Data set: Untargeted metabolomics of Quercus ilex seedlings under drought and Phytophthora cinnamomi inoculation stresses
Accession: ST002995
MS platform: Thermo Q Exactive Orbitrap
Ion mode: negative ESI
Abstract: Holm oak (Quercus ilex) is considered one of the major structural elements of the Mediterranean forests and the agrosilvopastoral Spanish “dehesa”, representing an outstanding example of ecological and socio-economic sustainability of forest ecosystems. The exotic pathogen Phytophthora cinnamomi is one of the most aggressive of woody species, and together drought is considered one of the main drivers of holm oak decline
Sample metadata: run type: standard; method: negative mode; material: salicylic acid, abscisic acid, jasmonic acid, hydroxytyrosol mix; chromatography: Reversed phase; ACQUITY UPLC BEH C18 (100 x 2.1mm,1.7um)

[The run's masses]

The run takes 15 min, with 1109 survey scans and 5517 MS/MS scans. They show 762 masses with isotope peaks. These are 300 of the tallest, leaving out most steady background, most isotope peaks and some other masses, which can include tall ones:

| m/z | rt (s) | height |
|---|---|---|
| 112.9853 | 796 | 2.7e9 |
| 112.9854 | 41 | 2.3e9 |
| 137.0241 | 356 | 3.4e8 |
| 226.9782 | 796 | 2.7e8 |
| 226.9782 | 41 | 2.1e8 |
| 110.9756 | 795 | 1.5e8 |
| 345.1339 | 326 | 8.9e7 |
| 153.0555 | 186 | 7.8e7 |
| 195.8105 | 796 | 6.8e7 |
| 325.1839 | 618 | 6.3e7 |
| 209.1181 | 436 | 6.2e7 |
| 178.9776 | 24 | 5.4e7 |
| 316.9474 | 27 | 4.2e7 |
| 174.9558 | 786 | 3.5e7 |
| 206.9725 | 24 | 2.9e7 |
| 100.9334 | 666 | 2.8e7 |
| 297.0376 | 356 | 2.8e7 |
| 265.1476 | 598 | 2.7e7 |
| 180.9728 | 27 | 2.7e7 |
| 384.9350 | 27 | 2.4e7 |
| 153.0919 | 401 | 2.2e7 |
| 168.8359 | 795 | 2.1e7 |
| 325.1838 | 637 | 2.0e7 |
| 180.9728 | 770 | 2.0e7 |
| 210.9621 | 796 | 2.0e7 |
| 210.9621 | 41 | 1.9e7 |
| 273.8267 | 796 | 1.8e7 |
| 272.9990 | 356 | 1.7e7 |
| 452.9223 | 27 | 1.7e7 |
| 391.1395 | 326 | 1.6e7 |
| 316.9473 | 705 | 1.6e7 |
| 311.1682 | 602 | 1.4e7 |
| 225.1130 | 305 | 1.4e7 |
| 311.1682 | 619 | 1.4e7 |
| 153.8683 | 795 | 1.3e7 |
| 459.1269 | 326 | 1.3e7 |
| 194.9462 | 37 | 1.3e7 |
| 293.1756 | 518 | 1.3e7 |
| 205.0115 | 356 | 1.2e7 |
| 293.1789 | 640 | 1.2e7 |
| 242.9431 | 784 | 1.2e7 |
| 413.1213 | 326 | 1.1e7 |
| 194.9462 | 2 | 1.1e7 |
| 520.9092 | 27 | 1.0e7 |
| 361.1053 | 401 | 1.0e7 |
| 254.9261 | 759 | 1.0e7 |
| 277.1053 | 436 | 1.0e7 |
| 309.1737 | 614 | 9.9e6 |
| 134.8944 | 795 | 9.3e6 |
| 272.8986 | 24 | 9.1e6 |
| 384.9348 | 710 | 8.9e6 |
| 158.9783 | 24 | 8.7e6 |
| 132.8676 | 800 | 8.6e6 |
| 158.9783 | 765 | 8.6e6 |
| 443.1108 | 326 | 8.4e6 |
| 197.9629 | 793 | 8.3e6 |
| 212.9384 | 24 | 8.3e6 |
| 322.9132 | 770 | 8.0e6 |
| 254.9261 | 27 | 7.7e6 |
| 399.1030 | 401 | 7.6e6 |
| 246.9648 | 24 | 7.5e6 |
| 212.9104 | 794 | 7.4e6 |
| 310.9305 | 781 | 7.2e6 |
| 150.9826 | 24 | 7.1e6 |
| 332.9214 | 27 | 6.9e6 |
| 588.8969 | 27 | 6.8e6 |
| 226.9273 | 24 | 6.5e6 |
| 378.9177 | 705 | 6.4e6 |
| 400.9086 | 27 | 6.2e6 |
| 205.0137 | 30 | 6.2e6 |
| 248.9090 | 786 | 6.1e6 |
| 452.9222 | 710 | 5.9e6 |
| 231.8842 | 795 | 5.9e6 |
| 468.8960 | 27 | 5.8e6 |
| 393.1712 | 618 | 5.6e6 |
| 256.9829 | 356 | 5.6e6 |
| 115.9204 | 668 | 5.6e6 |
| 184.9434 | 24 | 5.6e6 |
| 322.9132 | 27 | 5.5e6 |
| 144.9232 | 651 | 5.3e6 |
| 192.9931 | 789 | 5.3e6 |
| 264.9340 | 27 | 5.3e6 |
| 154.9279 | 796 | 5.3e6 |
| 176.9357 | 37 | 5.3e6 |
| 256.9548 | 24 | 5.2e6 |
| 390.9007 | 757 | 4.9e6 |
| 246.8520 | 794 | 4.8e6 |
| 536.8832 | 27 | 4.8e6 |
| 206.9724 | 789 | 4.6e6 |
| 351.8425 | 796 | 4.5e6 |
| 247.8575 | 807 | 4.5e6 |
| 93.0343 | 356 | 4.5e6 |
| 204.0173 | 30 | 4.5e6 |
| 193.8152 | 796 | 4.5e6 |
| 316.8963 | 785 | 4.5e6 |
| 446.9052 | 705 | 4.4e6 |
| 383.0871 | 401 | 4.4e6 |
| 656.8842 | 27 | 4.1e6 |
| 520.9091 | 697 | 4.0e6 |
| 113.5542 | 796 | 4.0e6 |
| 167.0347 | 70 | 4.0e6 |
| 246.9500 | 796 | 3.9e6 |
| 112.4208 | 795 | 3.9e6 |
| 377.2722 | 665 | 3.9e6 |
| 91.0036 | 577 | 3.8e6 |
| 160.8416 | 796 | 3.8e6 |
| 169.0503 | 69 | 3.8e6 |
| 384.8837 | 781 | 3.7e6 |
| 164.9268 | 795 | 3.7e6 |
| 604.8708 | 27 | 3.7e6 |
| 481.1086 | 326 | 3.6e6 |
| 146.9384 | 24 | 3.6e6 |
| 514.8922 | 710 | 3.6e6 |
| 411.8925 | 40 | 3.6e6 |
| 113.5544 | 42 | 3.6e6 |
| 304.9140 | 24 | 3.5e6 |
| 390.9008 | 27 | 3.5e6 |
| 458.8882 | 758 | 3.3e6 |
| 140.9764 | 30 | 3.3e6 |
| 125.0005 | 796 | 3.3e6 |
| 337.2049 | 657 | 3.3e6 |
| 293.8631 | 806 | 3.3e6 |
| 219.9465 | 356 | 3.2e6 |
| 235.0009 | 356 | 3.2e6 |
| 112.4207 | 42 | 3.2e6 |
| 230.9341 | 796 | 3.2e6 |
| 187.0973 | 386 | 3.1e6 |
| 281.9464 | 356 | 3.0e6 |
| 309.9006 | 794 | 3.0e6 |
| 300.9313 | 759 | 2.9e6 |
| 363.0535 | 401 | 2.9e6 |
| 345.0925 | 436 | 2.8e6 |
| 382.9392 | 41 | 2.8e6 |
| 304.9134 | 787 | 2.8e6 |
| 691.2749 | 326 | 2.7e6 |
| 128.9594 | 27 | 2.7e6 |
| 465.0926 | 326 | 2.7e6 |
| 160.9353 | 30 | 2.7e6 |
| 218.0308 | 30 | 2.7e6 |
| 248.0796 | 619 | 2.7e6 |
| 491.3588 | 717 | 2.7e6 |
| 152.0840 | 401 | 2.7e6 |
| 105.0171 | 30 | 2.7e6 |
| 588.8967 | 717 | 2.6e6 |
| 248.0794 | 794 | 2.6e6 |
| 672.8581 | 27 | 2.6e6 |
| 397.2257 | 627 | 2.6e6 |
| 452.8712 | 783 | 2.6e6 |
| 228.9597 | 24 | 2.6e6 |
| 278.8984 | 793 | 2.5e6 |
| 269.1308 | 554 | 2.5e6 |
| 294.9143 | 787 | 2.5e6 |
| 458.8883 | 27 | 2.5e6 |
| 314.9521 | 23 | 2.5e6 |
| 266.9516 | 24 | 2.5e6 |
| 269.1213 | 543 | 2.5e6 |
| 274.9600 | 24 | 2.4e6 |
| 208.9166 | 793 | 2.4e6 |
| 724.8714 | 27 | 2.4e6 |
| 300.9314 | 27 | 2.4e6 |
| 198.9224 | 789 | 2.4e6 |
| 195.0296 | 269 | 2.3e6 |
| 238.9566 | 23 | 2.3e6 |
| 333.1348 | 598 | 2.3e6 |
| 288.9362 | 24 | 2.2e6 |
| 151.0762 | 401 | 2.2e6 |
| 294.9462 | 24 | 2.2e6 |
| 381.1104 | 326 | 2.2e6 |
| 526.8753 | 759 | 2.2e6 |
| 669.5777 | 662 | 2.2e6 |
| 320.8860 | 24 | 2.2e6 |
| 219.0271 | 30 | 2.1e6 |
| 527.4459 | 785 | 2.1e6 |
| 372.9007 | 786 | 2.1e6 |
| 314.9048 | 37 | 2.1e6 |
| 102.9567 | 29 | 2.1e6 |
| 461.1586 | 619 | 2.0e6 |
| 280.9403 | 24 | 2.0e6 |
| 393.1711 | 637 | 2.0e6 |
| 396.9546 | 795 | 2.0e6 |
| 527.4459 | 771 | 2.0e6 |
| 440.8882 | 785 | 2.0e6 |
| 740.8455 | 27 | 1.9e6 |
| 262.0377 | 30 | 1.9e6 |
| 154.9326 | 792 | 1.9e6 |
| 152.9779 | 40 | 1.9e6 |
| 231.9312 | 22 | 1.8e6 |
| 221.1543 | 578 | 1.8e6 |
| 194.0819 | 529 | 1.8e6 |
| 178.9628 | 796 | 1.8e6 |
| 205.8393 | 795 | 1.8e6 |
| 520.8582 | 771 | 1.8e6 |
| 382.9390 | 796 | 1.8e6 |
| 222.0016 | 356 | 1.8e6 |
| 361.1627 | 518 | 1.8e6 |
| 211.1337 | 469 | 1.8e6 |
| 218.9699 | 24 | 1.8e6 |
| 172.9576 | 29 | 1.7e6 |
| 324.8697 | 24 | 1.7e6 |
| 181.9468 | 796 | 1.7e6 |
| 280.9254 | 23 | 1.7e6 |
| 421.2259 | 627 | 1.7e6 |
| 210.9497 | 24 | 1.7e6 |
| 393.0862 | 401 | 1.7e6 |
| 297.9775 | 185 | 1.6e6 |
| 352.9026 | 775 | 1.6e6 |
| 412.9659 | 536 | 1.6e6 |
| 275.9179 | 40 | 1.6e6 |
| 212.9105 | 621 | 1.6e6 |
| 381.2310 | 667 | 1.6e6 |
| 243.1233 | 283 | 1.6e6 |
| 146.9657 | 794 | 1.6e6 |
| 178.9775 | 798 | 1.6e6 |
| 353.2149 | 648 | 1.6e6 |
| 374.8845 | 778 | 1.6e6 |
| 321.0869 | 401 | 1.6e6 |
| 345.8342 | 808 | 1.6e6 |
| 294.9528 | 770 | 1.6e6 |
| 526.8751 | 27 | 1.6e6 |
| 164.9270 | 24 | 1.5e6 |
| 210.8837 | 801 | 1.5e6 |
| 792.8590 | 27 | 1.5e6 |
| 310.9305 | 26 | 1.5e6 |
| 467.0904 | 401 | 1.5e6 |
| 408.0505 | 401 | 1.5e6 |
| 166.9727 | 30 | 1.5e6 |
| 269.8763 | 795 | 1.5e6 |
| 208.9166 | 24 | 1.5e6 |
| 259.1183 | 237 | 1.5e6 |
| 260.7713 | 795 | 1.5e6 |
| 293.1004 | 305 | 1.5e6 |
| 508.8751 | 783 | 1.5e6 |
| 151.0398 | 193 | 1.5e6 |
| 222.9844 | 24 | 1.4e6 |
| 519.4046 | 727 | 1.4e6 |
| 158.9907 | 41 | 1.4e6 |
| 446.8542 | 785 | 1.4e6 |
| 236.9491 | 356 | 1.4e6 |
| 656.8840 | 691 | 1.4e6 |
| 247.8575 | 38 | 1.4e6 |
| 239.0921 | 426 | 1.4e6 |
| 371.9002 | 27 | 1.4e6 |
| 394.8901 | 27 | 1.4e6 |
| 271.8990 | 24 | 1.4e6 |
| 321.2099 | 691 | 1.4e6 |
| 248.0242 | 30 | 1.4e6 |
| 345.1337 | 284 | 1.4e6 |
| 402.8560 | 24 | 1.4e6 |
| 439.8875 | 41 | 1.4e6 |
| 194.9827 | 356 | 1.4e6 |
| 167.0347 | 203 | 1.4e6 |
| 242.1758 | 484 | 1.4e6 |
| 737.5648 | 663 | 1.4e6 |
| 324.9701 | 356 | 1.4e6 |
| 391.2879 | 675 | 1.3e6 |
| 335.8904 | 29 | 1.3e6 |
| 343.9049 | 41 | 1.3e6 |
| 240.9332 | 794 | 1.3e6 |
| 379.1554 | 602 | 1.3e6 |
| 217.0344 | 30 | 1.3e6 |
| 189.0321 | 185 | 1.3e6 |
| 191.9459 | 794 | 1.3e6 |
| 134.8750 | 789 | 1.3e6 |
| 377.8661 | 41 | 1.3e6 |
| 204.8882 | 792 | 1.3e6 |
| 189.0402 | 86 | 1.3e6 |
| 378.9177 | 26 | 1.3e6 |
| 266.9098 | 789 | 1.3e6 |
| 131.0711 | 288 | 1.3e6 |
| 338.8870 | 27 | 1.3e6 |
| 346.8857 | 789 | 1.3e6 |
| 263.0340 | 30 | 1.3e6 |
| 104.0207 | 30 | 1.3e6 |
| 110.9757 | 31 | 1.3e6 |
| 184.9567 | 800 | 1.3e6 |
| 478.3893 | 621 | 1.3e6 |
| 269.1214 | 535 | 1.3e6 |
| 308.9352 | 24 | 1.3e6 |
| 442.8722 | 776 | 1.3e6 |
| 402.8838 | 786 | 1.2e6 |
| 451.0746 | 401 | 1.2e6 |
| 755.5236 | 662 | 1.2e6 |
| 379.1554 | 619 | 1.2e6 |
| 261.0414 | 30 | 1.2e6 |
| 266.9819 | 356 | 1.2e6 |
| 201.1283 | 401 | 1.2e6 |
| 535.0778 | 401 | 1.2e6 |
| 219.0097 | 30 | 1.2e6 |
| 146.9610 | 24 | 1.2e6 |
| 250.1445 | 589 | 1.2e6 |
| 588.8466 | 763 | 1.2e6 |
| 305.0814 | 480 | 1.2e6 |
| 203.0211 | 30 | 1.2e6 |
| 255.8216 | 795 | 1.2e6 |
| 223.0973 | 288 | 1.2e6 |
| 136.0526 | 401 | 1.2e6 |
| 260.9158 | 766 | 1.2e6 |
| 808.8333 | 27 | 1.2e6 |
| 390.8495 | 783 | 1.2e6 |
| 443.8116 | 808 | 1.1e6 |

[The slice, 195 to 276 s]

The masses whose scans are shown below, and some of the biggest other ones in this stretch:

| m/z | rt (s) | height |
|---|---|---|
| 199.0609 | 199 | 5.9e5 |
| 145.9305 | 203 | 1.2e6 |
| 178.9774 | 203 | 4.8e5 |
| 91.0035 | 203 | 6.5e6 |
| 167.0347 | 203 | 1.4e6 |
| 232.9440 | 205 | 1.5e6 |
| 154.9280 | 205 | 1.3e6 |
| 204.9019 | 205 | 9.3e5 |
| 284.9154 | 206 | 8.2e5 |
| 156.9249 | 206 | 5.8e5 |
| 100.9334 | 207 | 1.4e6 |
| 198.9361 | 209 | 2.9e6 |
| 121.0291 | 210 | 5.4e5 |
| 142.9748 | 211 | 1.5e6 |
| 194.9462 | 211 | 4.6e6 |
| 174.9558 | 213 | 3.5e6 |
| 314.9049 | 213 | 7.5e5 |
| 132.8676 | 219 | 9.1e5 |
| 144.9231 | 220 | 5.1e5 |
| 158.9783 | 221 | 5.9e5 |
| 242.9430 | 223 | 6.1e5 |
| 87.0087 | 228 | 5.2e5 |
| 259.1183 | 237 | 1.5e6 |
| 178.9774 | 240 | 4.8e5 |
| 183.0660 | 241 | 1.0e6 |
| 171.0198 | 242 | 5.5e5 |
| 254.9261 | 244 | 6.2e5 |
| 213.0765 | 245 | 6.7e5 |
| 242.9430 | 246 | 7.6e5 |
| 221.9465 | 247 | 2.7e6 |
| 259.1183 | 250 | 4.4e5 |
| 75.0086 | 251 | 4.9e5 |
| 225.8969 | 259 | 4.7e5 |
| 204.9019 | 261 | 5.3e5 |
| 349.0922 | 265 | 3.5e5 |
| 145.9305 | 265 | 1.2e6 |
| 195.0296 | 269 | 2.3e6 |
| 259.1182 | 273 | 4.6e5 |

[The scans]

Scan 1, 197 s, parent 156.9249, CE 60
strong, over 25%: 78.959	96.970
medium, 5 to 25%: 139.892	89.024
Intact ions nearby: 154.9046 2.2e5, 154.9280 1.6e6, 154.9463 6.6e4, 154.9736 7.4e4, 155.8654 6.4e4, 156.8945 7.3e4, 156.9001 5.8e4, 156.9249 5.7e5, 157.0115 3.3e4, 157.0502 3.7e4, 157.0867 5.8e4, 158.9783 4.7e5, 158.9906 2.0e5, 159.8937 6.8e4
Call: Reads as inorganic or metal-containing ion. (p = 0.80)

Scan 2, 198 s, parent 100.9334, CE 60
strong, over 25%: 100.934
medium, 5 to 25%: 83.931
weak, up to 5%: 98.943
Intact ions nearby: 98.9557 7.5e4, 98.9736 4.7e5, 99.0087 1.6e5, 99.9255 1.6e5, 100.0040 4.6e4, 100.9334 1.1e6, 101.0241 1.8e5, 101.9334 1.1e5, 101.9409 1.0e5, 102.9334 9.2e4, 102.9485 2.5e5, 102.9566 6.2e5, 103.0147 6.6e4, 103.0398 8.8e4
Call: Reads as inorganic or metal-containing ion. This scan alone may not settle the call. (p = 0.78)

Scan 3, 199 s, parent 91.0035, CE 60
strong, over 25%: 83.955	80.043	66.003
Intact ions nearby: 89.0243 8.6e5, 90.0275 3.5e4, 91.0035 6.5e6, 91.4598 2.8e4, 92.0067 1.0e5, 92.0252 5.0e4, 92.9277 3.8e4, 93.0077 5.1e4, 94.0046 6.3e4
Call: Best ion formula, uncertain: C2H3O4-. Some main peaks are unassigned, so the spectrum may be mixed.

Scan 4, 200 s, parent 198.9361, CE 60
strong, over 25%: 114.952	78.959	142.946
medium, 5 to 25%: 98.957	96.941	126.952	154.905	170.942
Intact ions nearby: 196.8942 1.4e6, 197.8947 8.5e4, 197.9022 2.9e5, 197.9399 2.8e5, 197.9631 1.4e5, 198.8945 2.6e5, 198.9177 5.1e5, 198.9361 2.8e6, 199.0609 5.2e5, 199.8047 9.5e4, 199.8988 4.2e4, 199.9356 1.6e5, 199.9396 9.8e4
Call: Reads as inorganic or metal-containing ion. (p = 0.80)

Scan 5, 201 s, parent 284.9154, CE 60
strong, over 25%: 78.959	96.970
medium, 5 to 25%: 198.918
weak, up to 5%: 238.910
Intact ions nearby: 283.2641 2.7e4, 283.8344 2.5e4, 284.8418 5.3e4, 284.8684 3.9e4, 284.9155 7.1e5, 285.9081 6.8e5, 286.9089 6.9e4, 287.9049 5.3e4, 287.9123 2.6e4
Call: Reads as inorganic or metal-containing ion. (p = 0.80)

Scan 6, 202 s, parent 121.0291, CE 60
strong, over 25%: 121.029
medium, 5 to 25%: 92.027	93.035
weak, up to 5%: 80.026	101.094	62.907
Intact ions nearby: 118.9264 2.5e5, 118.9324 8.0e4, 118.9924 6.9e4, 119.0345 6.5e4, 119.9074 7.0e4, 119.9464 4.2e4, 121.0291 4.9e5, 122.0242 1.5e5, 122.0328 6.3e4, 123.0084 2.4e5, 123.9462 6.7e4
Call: Tentatively 4-hydroxybenzaldehyde, O=Cc1ccc(O)cc1 or a related isomer (C7H6O2, [M-H]-). (p = 0.52).
Assigned peaks: 121.029 C7H5O2- precursor; 93.035 C6H5O- (loss of CO); 92.027 C6H4O-•; 80.026 C5H4O-•
Structure candidates for C7H6O2 [M-H]-, most likely first: 4-hydroxybenzaldehyde, O=Cc1ccc(O)cc1 41%; 3-Hydroxybenzaldehyde, O=Cc1cccc(O)c1 20%; 2-Hydroxybenzaldehyde, O=Cc1ccccc1O 8%; something else 31%

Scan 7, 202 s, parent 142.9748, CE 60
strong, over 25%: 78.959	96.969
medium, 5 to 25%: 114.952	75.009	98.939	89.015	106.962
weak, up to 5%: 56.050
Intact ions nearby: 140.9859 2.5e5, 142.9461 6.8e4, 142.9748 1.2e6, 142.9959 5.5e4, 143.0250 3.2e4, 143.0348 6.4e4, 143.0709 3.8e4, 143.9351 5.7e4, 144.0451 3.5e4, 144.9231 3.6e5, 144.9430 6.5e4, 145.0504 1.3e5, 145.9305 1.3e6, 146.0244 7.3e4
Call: Best ion formula, uncertain: CH4O6P-. (p = 0.87).
Assigned peaks: 96.969 H2O4P- (loss of CH2O2); 78.959 O3P- (loss of CH2O2 + H2O)

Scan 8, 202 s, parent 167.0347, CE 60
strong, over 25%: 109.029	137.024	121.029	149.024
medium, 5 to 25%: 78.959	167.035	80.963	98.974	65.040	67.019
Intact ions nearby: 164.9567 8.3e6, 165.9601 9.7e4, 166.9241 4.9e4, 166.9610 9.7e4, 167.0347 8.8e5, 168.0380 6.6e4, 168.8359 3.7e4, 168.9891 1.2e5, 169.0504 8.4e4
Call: The ion is C8H7O4-. (p = 1.00).
Assigned peaks: 167.035 C8H7O4- precursor; 149.024 C8H5O3- (loss of H2O); 137.024 C7H5O3- (loss of CH2O); 121.029 C7H5O2- (loss of CH2O2); 109.029 C6H5O2- (loss of C2H2O2); 67.019 C4H3O- (loss of C4H4O3); 65.040 C5H5- (loss of C3H2O4)

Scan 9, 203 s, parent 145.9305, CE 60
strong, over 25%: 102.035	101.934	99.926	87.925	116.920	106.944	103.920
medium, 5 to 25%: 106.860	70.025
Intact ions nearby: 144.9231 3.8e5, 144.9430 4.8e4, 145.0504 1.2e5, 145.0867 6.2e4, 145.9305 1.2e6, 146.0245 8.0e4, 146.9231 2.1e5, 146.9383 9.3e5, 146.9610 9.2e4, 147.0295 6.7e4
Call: Reads as inorganic or metal-containing ion. (p = 0.80)

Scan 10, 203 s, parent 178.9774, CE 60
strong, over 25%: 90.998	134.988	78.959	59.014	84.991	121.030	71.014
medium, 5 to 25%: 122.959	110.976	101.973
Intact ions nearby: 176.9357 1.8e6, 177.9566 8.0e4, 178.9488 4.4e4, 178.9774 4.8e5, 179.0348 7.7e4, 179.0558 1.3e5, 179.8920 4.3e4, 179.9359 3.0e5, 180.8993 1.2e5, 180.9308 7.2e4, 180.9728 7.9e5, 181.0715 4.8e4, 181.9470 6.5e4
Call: Precursor loses CO2 to 134.988.

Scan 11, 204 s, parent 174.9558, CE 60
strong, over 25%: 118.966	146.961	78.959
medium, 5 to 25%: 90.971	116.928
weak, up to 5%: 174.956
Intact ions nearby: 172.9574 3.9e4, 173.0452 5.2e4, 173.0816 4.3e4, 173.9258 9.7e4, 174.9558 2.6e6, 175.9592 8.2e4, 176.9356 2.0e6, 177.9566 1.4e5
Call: Reads as inorganic or metal-containing ion. (p = 0.80)

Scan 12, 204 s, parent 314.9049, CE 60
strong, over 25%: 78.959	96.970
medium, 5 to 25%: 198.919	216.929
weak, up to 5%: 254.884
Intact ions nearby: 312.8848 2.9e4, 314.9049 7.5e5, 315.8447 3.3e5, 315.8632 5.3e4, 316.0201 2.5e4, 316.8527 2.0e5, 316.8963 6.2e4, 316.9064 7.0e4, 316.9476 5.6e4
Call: Reads as inorganic or metal-containing ion. (p = 0.80)

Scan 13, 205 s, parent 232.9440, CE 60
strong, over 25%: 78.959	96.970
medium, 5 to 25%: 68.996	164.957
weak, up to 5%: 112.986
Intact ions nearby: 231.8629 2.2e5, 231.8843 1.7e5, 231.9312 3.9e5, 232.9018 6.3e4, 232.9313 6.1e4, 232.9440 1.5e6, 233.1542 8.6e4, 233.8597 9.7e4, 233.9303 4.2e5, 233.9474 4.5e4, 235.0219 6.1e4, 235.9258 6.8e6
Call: Reads as inorganic or metal-containing ion. (p = 0.80)

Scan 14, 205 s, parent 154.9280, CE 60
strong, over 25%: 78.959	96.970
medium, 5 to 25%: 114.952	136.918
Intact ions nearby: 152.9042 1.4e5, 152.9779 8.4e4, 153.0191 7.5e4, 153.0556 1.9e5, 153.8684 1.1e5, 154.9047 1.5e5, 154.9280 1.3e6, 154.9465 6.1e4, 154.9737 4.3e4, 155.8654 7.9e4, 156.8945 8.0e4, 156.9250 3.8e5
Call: Reads as inorganic or metal-containing ion. (p = 0.80)

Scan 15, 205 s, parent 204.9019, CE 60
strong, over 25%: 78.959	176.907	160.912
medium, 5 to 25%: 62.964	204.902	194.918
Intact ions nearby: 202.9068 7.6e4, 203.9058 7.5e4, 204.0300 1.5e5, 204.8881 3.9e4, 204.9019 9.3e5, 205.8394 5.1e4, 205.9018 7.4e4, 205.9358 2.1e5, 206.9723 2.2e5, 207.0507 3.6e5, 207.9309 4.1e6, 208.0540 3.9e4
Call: Reads as inorganic or metal-containing ion. (p = 0.80)

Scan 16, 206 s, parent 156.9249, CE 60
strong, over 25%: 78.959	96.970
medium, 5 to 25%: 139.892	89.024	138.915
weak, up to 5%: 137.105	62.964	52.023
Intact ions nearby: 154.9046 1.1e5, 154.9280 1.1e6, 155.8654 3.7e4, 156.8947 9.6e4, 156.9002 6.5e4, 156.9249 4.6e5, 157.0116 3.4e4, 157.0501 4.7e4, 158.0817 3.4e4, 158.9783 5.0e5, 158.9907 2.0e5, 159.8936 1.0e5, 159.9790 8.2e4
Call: Reads as inorganic or metal-containing ion. (p = 0.80)

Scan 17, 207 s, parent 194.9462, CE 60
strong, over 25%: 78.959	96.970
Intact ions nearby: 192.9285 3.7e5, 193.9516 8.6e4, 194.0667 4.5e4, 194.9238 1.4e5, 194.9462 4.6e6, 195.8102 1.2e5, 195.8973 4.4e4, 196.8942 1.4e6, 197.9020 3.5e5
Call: Reads as inorganic or metal-containing ion. (p = 0.80)

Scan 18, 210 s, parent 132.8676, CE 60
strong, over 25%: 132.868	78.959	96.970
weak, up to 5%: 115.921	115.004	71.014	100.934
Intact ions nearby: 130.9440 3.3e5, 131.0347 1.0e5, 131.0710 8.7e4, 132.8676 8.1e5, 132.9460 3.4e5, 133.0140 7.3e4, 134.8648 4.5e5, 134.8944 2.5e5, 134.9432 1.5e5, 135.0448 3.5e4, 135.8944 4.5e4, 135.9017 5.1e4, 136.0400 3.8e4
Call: Not annotated.

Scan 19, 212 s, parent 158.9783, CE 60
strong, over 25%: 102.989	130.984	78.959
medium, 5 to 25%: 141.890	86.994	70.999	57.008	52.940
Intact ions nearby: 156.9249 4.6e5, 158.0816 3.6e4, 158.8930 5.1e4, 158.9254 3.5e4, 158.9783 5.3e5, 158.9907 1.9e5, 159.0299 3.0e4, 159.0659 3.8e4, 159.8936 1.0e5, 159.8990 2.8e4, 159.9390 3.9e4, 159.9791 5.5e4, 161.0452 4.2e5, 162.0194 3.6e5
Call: Likely magnesium adduct ion: MgC3H3O6-. This scan alone may not settle the call. (p = 0.84)

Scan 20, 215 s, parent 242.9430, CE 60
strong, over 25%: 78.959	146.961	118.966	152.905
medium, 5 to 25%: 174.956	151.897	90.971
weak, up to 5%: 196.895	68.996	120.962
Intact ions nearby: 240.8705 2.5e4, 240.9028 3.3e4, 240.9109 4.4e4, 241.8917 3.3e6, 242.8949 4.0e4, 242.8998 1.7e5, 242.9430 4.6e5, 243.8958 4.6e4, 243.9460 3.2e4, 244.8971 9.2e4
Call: Reads as inorganic or metal-containing ion. (p = 0.80)

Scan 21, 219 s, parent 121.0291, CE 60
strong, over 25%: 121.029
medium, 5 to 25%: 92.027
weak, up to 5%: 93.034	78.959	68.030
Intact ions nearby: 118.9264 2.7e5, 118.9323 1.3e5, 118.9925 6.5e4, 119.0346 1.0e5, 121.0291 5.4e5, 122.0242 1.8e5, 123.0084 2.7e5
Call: C7H5O2-; most likely C7H6O2 as [M-H]-. No structure assigned. (p = 0.99). Likely class: Organooxygen compounds.
Assigned peaks: 121.029 C7H5O2- precursor; 93.034 C6H5O- (loss of CO); 92.027 C6H4O-•
Structure candidates for C7H6O2 [M-H]-, most likely first: 4-hydroxybenzaldehyde, O=Cc1ccc(O)cc1 49%; 3-Hydroxybenzaldehyde, O=Cc1cccc(O)c1 33%; something else 18%

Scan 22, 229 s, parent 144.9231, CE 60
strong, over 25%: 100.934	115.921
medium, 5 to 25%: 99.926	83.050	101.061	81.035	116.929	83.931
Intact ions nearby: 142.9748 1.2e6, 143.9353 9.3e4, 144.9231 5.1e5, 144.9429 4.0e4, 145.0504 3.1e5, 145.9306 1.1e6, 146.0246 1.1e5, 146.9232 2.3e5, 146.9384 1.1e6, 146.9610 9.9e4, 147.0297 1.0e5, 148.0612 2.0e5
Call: Reads as inorganic or metal-containing ion. (p = 0.80)

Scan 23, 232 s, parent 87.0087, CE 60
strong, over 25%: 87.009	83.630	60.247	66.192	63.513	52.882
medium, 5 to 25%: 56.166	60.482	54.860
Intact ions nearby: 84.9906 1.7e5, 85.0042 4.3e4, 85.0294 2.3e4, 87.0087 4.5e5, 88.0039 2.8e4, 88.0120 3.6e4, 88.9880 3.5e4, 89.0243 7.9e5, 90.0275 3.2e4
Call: Best ion formula, uncertain: C3H3O3-. May be an in-source fragment. Some main peaks are unassigned, so the spectrum may be mixed.

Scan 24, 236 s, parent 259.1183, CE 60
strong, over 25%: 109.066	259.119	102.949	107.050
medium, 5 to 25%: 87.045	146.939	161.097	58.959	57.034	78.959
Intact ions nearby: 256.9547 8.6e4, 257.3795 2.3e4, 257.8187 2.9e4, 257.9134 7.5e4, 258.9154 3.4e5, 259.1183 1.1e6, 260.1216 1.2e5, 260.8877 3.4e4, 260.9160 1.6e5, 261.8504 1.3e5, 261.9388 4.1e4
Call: C12H19O6-; most likely C12H20O6 as [M-H]-. No structure assigned. (p = 0.85).
Assigned peaks: 259.119 C12H19O6- precursor; 161.097 C11H13O-; 109.066 C7H9O- (loss of C5H10O5); 107.050 C7H7O- (loss of C5H12O5); 87.045 C4H7O2- (loss of C8H12O4); 57.034 C3H5O-

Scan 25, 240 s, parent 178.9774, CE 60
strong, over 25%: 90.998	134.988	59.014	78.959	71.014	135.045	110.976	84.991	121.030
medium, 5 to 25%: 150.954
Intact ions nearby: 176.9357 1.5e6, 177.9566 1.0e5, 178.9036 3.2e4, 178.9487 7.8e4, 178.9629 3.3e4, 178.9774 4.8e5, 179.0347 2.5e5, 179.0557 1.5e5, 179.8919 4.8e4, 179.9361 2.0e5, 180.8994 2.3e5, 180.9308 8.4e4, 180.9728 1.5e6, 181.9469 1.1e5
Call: Precursor loses CO2 to 134.988. The spectrum may be mixed.

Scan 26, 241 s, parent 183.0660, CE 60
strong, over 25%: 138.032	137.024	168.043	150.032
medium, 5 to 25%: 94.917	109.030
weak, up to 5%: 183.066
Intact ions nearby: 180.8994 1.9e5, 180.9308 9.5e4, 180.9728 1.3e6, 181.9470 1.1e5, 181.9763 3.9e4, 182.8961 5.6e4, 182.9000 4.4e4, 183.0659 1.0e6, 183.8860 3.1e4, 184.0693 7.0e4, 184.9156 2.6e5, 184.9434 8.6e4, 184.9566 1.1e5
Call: C9H11O4-; most likely C9H12O4 as [M-H]-. No structure assigned. (p = 1.00). Likely class: Phenols.
Assigned peaks: 183.066 C9H11O4- precursor; 168.043 C8H8O4-•; 150.032 C8H6O3-•; 138.032 C7H6O3-•; 137.024 C7H5O3- (loss of C2H6O); 109.030 C6H5O2- (loss of C3H6O2)

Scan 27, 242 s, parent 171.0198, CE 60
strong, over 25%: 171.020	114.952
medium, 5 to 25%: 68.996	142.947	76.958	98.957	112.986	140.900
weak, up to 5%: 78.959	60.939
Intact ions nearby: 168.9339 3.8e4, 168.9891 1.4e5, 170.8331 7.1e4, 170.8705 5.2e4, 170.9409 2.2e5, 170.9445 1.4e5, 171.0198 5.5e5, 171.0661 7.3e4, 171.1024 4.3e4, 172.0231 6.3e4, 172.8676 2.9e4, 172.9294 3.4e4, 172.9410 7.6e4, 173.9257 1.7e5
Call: The ion is C9H3N2O2-. May be an in-source fragment. Some main peaks are unassigned, so the spectrum may be mixed. The spectrum may be mixed.

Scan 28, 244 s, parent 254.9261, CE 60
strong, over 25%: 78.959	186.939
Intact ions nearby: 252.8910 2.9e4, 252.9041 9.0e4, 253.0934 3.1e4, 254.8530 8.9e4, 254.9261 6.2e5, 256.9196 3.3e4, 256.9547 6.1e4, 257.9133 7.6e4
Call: Reads as inorganic or metal-containing ion. (p = 0.65)

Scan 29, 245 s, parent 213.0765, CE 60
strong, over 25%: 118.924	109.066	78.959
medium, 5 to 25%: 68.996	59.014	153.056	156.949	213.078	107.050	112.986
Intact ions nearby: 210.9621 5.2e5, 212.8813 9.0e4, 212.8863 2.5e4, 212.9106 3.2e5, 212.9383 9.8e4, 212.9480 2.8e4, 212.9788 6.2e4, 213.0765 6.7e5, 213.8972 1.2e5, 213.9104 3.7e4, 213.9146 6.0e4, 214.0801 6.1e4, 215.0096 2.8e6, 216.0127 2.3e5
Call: Best ion formula, uncertain: C10H13O5-. Some main peaks are unassigned, so the spectrum may be mixed.

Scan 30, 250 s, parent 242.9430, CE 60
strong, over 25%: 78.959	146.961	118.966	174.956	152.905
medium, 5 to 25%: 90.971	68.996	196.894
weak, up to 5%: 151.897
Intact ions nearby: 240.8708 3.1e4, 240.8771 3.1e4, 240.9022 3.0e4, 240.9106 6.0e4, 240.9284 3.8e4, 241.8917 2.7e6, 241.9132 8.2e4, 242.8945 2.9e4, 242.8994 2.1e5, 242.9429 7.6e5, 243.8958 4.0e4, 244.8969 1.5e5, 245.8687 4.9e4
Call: Reads as inorganic or metal-containing ion. (p = 0.80)

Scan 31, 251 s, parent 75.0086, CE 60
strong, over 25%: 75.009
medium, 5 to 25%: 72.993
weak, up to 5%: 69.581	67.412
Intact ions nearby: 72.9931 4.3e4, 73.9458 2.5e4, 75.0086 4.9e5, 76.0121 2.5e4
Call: The ion is C2H3O3-. May be an in-source fragment.

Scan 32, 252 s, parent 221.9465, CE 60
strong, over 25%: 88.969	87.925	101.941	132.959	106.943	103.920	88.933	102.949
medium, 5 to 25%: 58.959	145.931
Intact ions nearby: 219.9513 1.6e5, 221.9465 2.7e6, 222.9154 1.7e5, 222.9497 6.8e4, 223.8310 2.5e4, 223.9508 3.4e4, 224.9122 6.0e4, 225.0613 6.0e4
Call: Reads as inorganic or metal-containing ion. (p = 0.80)

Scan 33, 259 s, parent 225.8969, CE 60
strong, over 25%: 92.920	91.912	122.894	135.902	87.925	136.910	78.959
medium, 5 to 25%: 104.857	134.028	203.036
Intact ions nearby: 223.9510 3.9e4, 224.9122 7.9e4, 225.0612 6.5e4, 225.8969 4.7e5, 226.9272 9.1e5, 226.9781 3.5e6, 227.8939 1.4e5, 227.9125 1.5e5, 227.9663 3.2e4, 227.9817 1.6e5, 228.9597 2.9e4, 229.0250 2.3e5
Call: Reads as inorganic or metal-containing ion. (p = 0.80)

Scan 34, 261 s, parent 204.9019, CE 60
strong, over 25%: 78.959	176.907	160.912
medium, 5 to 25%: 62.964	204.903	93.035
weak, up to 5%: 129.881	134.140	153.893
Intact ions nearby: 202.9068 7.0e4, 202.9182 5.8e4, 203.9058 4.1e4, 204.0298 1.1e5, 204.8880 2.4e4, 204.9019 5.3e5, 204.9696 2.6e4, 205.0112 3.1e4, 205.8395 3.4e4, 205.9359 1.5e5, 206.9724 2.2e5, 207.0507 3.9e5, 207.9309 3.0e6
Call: Reads as inorganic or metal-containing ion. (p = 0.80)

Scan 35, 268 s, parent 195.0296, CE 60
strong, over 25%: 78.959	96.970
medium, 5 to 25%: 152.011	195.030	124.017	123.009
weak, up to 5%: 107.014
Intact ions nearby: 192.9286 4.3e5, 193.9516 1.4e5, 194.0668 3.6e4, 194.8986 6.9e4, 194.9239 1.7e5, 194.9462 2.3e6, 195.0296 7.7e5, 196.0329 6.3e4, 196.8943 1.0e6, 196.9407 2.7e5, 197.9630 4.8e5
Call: The ion is C9H7O5-. Some main peaks are unassigned, so the spectrum may be mixed. The spectrum may be mixed.

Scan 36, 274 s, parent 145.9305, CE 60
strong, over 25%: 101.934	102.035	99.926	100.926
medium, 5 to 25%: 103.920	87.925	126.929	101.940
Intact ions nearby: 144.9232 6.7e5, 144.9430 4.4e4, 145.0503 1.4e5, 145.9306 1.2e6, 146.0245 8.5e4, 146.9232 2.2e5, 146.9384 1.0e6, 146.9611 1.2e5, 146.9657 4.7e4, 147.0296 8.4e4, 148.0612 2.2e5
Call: Reads as inorganic or metal-containing ion. (p = 0.80)

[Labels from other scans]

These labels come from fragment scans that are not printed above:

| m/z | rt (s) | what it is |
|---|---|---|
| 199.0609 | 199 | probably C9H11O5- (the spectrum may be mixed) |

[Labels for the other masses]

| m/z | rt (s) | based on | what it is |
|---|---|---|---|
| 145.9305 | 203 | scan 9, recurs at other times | probably an inorganic or metal-containing ion (perhaps background, or a peak's tail) |
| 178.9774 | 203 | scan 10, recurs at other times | no label (perhaps background, or a peak's tail) |
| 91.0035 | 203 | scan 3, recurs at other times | tentatively C2H3O4- (the spectrum may be mixed) (perhaps background, or a peak's tail) |
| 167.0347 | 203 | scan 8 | C8H7O4- |
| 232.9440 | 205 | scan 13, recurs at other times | probably an inorganic or metal-containing ion (perhaps background, or a peak's tail) |
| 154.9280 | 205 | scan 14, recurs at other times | probably an inorganic or metal-containing ion (perhaps background, or a peak's tail) |
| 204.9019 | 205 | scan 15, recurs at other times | probably an inorganic or metal-containing ion (perhaps background, or a peak's tail) |
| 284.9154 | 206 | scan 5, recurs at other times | probably an inorganic or metal-containing ion (perhaps background, or a peak's tail) |
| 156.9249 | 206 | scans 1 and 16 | probably an inorganic or metal-containing ion |
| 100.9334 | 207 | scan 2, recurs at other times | probably an inorganic or metal-containing ion (perhaps background, or a peak's tail) |
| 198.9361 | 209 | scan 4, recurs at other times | probably an inorganic or metal-containing ion (perhaps background, or a peak's tail) |
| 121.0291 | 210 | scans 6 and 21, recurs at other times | tentatively 4-hydroxybenzaldehyde or an isomer, C7H6O2 [M-H]- (perhaps background, or a peak's tail) |
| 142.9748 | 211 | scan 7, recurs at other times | tentatively CH4O6P- (perhaps background, or a peak's tail) |
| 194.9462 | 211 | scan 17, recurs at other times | probably an inorganic or metal-containing ion (perhaps background, or a peak's tail) |
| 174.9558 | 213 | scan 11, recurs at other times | probably an inorganic or metal-containing ion (perhaps background, or a peak's tail) |
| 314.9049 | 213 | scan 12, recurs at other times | probably an inorganic or metal-containing ion (perhaps background, or a peak's tail) |
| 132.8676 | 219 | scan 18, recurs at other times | no label (perhaps background, or a peak's tail) |
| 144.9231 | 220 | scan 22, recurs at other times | probably an inorganic or metal-containing ion (perhaps background, or a peak's tail) |
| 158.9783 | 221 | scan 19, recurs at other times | probably a magnesium adduct ion (perhaps background, or a peak's tail) |
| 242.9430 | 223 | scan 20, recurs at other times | probably an inorganic or metal-containing ion (perhaps background, or a peak's tail) |
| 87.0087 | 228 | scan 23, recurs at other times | tentatively C3H3O3- (the spectrum may be mixed) (perhaps background, or a peak's tail) |
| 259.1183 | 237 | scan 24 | probably C12H20O6 [M-H]- |
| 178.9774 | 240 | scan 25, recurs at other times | no label (perhaps background, or a peak's tail) |
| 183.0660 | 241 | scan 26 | probably C9H12O4 [M-H]- |
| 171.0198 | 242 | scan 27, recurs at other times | probably C9H3N2O2- (the spectrum may be mixed) (perhaps background, or a peak's tail) |
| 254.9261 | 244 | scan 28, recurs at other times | probably an inorganic or metal-containing ion (perhaps background, or a peak's tail) |
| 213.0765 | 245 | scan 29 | tentatively C10H13O5- (the spectrum may be mixed) |
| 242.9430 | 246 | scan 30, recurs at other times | probably an inorganic or metal-containing ion (perhaps background, or a peak's tail) |
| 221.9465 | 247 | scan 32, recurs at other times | probably an inorganic or metal-containing ion (perhaps background, or a peak's tail) |
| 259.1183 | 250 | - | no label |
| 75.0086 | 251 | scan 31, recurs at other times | probably C2H3O3- (perhaps background, or a peak's tail) |
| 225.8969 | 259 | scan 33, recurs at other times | probably an inorganic or metal-containing ion (perhaps background, or a peak's tail) |
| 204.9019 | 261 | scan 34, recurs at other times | probably an inorganic or metal-containing ion (perhaps background, or a peak's tail) |
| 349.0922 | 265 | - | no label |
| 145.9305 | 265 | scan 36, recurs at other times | probably an inorganic or metal-containing ion (perhaps background, or a peak's tail) |
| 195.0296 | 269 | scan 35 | probably C9H7O5- (the spectrum may be mixed) |
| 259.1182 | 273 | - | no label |